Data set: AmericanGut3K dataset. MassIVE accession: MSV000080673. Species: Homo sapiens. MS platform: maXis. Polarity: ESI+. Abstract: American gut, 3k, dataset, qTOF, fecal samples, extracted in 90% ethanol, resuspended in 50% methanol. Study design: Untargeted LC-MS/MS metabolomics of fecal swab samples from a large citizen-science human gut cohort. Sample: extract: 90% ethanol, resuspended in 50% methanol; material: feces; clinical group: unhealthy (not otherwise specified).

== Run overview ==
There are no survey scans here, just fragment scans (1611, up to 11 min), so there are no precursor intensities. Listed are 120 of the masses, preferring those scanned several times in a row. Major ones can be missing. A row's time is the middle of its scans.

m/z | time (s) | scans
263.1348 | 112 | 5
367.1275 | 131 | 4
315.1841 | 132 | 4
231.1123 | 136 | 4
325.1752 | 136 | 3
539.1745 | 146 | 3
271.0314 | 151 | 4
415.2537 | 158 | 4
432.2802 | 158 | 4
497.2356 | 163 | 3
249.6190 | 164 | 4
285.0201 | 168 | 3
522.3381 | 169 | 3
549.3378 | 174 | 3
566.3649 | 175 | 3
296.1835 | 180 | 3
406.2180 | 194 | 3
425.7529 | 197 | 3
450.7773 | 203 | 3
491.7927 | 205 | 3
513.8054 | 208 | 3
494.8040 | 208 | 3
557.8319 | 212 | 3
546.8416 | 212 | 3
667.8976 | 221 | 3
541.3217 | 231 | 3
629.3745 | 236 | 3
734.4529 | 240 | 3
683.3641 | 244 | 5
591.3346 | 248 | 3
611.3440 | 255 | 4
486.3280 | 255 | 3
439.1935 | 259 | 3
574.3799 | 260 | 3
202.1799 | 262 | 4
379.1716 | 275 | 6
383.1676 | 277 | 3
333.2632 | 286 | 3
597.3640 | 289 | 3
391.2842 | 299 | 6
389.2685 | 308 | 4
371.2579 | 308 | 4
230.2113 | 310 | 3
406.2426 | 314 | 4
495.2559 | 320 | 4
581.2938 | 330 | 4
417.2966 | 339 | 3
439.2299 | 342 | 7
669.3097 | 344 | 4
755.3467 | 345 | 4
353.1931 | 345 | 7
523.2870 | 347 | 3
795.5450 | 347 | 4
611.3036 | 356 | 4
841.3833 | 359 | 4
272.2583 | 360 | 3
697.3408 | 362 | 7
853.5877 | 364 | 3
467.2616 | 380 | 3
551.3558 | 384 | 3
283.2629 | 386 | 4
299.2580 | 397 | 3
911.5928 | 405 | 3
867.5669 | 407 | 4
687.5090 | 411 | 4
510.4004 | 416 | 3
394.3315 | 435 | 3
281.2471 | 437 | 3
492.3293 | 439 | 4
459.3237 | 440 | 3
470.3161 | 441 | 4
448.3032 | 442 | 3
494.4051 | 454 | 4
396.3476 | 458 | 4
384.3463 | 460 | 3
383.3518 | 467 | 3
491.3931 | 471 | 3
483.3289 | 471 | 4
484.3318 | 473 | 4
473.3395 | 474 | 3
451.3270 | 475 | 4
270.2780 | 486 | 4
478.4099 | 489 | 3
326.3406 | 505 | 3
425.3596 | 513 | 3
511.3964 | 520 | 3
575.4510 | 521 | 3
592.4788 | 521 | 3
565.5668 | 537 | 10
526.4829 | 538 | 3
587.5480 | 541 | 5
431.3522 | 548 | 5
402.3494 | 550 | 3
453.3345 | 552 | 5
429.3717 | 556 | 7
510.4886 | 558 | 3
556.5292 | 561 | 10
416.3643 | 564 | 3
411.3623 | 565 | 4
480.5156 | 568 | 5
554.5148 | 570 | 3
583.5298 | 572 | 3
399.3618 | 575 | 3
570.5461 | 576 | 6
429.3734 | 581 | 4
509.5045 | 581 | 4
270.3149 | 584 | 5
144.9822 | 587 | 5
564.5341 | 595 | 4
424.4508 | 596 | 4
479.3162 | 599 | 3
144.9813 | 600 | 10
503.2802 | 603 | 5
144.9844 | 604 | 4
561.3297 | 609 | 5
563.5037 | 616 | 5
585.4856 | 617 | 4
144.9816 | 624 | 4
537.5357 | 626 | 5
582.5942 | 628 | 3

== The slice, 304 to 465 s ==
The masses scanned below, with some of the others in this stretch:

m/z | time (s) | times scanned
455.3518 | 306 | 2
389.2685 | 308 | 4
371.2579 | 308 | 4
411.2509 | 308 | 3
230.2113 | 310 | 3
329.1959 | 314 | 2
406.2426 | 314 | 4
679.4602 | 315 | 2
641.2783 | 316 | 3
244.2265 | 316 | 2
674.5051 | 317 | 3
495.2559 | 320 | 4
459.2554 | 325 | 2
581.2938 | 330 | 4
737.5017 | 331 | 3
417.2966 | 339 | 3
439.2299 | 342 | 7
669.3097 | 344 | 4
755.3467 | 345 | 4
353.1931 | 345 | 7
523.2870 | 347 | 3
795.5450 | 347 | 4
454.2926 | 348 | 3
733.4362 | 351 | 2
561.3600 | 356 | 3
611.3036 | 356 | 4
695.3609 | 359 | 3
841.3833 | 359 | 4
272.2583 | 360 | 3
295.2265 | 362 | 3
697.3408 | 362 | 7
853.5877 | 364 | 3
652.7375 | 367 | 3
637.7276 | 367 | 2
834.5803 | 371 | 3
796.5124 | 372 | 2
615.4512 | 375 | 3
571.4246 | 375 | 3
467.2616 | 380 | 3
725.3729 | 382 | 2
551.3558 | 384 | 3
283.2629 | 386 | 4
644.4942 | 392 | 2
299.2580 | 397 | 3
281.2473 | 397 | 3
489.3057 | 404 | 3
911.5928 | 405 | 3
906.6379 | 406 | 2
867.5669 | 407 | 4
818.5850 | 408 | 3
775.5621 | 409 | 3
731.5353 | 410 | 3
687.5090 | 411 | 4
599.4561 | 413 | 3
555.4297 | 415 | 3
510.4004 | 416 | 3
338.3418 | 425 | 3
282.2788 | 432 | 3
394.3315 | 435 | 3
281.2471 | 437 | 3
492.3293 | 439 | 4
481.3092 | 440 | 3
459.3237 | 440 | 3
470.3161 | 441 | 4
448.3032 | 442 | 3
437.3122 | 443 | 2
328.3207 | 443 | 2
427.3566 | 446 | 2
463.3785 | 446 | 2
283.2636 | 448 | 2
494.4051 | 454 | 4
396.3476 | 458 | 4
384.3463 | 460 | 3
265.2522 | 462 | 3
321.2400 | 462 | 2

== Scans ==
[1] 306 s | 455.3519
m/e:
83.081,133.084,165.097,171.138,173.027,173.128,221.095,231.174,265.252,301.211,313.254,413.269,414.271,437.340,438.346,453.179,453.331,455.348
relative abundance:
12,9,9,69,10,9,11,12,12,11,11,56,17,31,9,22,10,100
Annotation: The ion is C30H47O3+.

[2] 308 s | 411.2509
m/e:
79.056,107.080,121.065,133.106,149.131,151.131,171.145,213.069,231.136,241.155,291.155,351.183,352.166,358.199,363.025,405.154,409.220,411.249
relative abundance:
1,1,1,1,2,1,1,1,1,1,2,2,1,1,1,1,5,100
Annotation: Ion formula probably C24H36NaO4+. A better scan would help confirm this.

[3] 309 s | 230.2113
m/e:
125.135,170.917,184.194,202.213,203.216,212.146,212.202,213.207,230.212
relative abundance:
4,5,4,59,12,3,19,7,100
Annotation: The ion is C13H28NO2+. A better scan would help confirm this.

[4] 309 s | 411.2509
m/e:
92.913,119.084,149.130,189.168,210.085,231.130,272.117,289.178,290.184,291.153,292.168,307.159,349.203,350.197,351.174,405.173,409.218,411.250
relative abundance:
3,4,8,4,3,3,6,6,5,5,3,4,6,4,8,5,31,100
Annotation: Ion formula probably C24H36NaO4+. A better scan would help confirm this.

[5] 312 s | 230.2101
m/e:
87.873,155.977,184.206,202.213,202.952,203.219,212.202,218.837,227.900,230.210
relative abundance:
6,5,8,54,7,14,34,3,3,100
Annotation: Ion formula probably C13H28NO2+. A better scan would help confirm this.

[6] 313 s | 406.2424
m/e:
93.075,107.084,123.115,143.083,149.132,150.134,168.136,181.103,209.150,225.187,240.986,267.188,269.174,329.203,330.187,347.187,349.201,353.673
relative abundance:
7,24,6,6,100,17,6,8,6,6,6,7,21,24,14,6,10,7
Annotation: Ion formula probably C19H36NO8+. A better scan would help confirm this.
Peaks:
  m/z 149.132 C11H17+
  m/z 269.174 C15H25O4+

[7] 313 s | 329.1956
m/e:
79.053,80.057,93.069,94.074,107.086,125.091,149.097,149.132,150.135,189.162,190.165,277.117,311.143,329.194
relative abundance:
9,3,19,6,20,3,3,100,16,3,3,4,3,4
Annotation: C17H29O6+; most likely C17H28O6 as [M+H]+. No structure assigned. A better scan would help confirm this.
Peaks:
  m/z 79.053 C6H7+
  m/z 93.069 C7H9+
  m/z 107.086 C8H11+
  m/z 149.132 C11H17+
  m/z 329.194 precursor

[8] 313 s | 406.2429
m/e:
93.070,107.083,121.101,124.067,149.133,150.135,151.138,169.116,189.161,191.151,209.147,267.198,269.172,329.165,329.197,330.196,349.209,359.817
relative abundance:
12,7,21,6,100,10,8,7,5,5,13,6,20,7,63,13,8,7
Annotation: Ion formula probably C19H36NO8+. A better scan would help confirm this.
Peaks:
  m/z 93.070 C7H9+
  m/z 121.101 C9H13+
  m/z 149.133 C11H17+

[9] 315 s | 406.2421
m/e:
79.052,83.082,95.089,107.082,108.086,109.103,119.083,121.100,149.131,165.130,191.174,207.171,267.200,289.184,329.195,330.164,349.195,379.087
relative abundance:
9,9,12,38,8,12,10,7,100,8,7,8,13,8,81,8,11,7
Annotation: Ion formula probably C19H36NO8+. A better scan would help confirm this.

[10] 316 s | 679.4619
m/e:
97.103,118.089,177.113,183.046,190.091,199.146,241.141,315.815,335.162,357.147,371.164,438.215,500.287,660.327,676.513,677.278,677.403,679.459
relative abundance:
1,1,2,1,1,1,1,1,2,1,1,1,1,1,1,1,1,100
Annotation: Ion formula probably C33H68NaO12+. Another ion of the same compound would help confirm this.

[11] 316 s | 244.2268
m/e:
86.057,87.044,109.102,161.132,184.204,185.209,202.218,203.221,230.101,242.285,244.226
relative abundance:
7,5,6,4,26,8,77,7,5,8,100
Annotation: The ion is C14H30NO2+. A better scan would help confirm this.

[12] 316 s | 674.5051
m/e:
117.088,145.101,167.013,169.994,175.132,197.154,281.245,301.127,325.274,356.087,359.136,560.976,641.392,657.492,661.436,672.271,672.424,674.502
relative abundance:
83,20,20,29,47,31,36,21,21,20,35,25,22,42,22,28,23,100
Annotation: The ion is C33H72NO12+. A better scan would help confirm this.

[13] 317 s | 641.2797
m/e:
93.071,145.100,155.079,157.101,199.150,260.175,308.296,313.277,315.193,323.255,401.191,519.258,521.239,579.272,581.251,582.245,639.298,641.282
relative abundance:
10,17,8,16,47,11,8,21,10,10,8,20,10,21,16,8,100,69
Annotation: Small ions: 157.101 C12H13+, 145.100 C11H13+, 93.071 C7H9+.

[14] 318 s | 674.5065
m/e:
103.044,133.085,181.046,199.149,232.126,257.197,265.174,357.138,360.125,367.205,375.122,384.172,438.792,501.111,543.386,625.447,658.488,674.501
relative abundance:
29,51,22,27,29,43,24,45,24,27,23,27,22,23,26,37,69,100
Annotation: The ion is C33H72NO12+. A better scan would help confirm this.

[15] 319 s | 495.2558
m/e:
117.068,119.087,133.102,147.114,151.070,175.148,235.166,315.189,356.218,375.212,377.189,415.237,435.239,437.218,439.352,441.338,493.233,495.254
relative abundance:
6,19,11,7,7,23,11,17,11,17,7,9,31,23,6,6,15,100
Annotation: Ion formula probably C24H40NaO9+.

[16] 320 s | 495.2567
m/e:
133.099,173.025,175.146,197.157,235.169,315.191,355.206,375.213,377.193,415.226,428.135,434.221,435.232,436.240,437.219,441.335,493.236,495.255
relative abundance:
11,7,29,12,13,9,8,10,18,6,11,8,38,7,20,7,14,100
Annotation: Ion formula probably C24H40NaO9+. A better scan would help confirm this.
Peaks:
  m/z 235.169 C15H23O2+
  m/z 315.191 C18H28NaO3+
  m/z 355.206 C17H32NaO6+
  m/z 375.213 C20H32NaO5+
  m/z 435.232 C22H36NaO7+ (C2H4O2 lost)
  m/z 436.240 C22H37NaO7+•
  m/z 495.255 precursor

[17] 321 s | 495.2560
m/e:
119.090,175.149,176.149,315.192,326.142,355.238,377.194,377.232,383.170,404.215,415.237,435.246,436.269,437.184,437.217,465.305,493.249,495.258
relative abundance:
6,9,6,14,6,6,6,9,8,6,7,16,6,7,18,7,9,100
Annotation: Ion formula probably C24H40NaO9+. A better scan would help confirm this.

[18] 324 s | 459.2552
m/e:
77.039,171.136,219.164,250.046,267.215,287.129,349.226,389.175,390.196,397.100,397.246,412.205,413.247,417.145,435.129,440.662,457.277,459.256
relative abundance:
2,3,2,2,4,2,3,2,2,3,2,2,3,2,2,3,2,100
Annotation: Ion formula probably C21H40NaO9+. Another ion of the same compound would help confirm this.

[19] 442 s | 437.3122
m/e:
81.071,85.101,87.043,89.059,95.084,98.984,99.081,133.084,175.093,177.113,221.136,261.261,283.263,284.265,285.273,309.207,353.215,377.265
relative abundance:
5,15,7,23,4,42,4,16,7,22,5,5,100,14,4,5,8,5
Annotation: Small ions: 89.059 C4H9O2+, 85.101 C6H13+. Often a marker: 89.059 (polyethylene glycol unit); isomers are possible.

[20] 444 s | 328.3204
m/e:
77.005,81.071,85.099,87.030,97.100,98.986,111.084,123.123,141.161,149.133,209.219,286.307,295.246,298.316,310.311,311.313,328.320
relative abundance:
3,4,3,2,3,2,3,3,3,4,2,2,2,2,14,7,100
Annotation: C20H42NO2+; most likely C20H41NO2 as [M+H]+. No structure assigned.

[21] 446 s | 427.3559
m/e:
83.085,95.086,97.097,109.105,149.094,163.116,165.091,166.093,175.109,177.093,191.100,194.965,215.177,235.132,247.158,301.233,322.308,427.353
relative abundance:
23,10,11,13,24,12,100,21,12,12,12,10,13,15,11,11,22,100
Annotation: C29H47O2+; most likely C29H46O2 as [M+H]+. No structure assigned.

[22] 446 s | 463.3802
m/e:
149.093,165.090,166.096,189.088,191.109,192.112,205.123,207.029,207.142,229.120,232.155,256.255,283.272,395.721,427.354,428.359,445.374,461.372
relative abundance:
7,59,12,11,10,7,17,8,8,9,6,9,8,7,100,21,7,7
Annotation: The ion is C29H51O4+. A better scan would help confirm this.
Peaks:
  m/z 165.090 C10H13O2+
  m/z 205.123 C13H17O2+
  m/z 427.354 C29H47O2+ (2 H2O lost)

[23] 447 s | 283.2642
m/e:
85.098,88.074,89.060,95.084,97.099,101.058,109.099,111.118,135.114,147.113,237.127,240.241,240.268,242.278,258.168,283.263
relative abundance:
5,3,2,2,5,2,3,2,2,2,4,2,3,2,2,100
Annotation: Ion formula probably C18H35O2+. Possibly formed in the source.

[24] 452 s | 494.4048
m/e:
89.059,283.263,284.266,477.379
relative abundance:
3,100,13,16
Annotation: The ion is C26H56NO7+. Some main peaks are unassigned, so the spectrum may be mixed.

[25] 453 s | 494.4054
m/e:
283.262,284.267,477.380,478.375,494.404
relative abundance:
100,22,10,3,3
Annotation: The ion is C26H56NO7+. Some main peaks are unassigned, so the spectrum may be mixed.

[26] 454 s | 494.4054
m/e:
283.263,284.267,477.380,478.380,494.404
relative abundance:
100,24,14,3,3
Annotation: The ion is C26H56NO7+. Some main peaks are unassigned, so the spectrum may be mixed.

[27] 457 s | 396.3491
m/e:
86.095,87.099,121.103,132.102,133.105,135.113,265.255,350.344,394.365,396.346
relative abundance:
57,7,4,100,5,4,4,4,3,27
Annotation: Likely the lipid FA 18:1 amide of leucine (C24H45NO3, [M+H]+). A better scan would help confirm this.
Peaks:
  m/z 86.095 C5H12N+
  m/z 132.102 C6H14NO2+
  m/z 396.346 precursor

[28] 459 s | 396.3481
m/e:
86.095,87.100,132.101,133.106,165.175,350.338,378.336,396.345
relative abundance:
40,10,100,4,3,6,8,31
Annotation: C24H46NO3+; most likely C24H45NO3 as [M+H]+. No structure assigned.
Peaks:
  m/z 86.095 C5H12N+
  m/z 132.101 C6H14NO2+
  m/z 378.336 C24H44NO2+ (H2O lost)
  m/z 396.345 precursor

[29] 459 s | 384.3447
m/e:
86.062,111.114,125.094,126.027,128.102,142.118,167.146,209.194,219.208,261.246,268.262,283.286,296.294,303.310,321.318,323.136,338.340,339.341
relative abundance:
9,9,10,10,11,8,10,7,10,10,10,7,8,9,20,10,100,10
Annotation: C23H46NO3+; most likely C23H45NO3 as [M+H]+. No structure assigned. A better scan would help confirm this.
Peaks:
  m/z 268.262 C17H34NO+
  m/z 296.294 C19H38NO+ (C4H8O2 lost)
  m/z 338.340 C22H44NO+ (CH2O2 lost)

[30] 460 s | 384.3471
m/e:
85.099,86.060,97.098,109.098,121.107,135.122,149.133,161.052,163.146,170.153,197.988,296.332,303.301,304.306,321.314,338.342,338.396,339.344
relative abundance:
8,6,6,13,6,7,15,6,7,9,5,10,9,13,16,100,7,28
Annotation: C23H46NO3+; most likely C23H45NO3 as [M+H]+. No structure assigned.
Peaks:
  m/z 86.060 C4H8NO+
  m/z 149.133 C11H17+
  m/z 170.153 C10H20NO+
  m/z 296.332 C20H42N+ (C3H4O3 lost)
  m/z 321.314 C22H41O+ (CH5NO2 lost)
  m/z 338.342 C22H44NO+ (CH2O2 lost)

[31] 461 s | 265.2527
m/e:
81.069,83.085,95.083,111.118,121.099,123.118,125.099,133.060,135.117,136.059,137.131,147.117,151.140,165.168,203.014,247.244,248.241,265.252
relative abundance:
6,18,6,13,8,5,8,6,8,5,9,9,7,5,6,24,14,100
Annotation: The ion is C18H33O+.

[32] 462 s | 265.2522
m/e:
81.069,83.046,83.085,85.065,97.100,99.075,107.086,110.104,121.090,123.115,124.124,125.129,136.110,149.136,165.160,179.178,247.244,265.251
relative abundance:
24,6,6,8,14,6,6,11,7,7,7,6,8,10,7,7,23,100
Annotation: The ion is C18H33O+.

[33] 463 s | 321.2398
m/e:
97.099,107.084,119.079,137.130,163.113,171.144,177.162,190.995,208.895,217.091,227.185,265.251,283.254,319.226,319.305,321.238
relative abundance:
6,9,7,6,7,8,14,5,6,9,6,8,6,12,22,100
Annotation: Ion formula probably C18H34NaO3+. Another ion of the same compound would help confirm this.

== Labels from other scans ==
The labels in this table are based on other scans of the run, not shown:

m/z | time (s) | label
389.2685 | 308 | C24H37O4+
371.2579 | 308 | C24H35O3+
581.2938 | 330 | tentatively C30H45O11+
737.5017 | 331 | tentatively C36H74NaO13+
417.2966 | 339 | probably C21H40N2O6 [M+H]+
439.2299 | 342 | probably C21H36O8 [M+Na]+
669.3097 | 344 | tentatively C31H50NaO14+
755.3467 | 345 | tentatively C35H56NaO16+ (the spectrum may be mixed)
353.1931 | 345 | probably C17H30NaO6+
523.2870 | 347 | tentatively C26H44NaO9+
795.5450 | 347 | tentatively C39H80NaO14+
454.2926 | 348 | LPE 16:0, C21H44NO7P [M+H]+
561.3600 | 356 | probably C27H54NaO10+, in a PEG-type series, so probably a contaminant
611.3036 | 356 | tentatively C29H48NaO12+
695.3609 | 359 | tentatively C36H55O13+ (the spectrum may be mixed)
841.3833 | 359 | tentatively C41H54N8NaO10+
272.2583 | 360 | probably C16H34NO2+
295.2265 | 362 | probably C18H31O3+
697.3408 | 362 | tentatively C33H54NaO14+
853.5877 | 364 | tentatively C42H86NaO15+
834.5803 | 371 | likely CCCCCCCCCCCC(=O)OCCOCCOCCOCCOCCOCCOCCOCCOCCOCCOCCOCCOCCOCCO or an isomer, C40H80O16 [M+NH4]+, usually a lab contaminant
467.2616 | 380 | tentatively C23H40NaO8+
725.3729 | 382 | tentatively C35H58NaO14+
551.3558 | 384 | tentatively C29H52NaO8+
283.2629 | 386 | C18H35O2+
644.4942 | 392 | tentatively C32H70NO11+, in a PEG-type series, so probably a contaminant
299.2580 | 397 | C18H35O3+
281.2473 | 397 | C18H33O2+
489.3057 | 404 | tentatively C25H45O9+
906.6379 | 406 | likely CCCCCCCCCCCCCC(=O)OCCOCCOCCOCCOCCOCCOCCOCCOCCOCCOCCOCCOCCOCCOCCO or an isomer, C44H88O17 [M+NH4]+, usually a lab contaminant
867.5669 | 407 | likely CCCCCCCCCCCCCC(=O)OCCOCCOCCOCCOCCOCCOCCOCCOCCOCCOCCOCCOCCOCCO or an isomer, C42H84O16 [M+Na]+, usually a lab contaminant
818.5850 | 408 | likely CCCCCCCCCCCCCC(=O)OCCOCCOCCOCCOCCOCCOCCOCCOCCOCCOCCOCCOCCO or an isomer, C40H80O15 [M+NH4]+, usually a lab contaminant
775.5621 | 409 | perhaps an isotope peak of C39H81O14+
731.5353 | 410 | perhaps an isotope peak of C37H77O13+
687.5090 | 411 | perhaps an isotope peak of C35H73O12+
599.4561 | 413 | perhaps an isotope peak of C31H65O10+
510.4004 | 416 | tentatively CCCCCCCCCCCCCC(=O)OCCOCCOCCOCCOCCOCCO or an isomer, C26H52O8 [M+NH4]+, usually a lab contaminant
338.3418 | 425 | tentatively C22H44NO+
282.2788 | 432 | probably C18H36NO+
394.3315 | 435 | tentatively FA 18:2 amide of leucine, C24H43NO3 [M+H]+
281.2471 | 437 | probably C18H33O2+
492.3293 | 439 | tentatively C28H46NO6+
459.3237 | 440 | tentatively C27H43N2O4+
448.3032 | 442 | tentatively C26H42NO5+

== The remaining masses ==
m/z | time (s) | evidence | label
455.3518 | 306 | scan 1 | probably C30H47O3+
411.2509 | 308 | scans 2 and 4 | tentatively C24H36NaO4+
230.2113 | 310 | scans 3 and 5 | probably C13H28NO2+
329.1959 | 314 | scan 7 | probably C17H28O6 [M+H]+
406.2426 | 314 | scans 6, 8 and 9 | tentatively C19H36NO8+
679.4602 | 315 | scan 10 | tentatively C33H68NaO12+
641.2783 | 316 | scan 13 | unlabelled
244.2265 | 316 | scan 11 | probably C14H30NO2+
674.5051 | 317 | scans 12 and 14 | probably C33H72NO12+
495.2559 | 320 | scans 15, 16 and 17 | tentatively C24H40NaO9+
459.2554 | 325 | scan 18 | tentatively C21H40NaO9+
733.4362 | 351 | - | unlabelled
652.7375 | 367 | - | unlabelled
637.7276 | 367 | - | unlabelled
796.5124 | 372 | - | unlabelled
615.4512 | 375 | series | probably a PEG-type polymer or detergent, one of a series 44.026 Da apart in neutral mass
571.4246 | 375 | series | probably a PEG-type polymer or detergent, one of a series 44.026 Da apart in neutral mass
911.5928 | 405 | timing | probably [M+Na]+ of the molecule that gives 906.6379 (C44H88O17), usually a lab contaminant
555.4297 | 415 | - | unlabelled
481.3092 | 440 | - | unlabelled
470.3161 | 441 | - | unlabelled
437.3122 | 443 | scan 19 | unlabelled
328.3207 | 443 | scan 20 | probably C20H41NO2 [M+H]+
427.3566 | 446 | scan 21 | probably C29H46O2 [M+H]+
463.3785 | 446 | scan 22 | probably C29H51O4+
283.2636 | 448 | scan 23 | tentatively C18H35O2+
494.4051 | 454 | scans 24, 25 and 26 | probably C26H56NO7+ (the spectrum may be mixed)
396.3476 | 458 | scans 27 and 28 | likely FA 18:1 amide of leucine, C24H45NO3 [M+H]+
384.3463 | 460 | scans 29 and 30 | probably C23H45NO3 [M+H]+
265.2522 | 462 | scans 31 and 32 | probably C18H33O+
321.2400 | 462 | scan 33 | tentatively C18H34NaO3+

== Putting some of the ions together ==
- At 406 s, 2 masses probably come from one molecule, likely CCCCCCCCCCCCCC(=O)OCCOCCOCCOCCOCCOCCOCCOCCOCCOCCOCCOCCOCCOCCOCCO or an isomer (C44H88O17), usually a lab contaminant: 906.6379 [M+NH4]+ and 911.5928 [M+Na]+.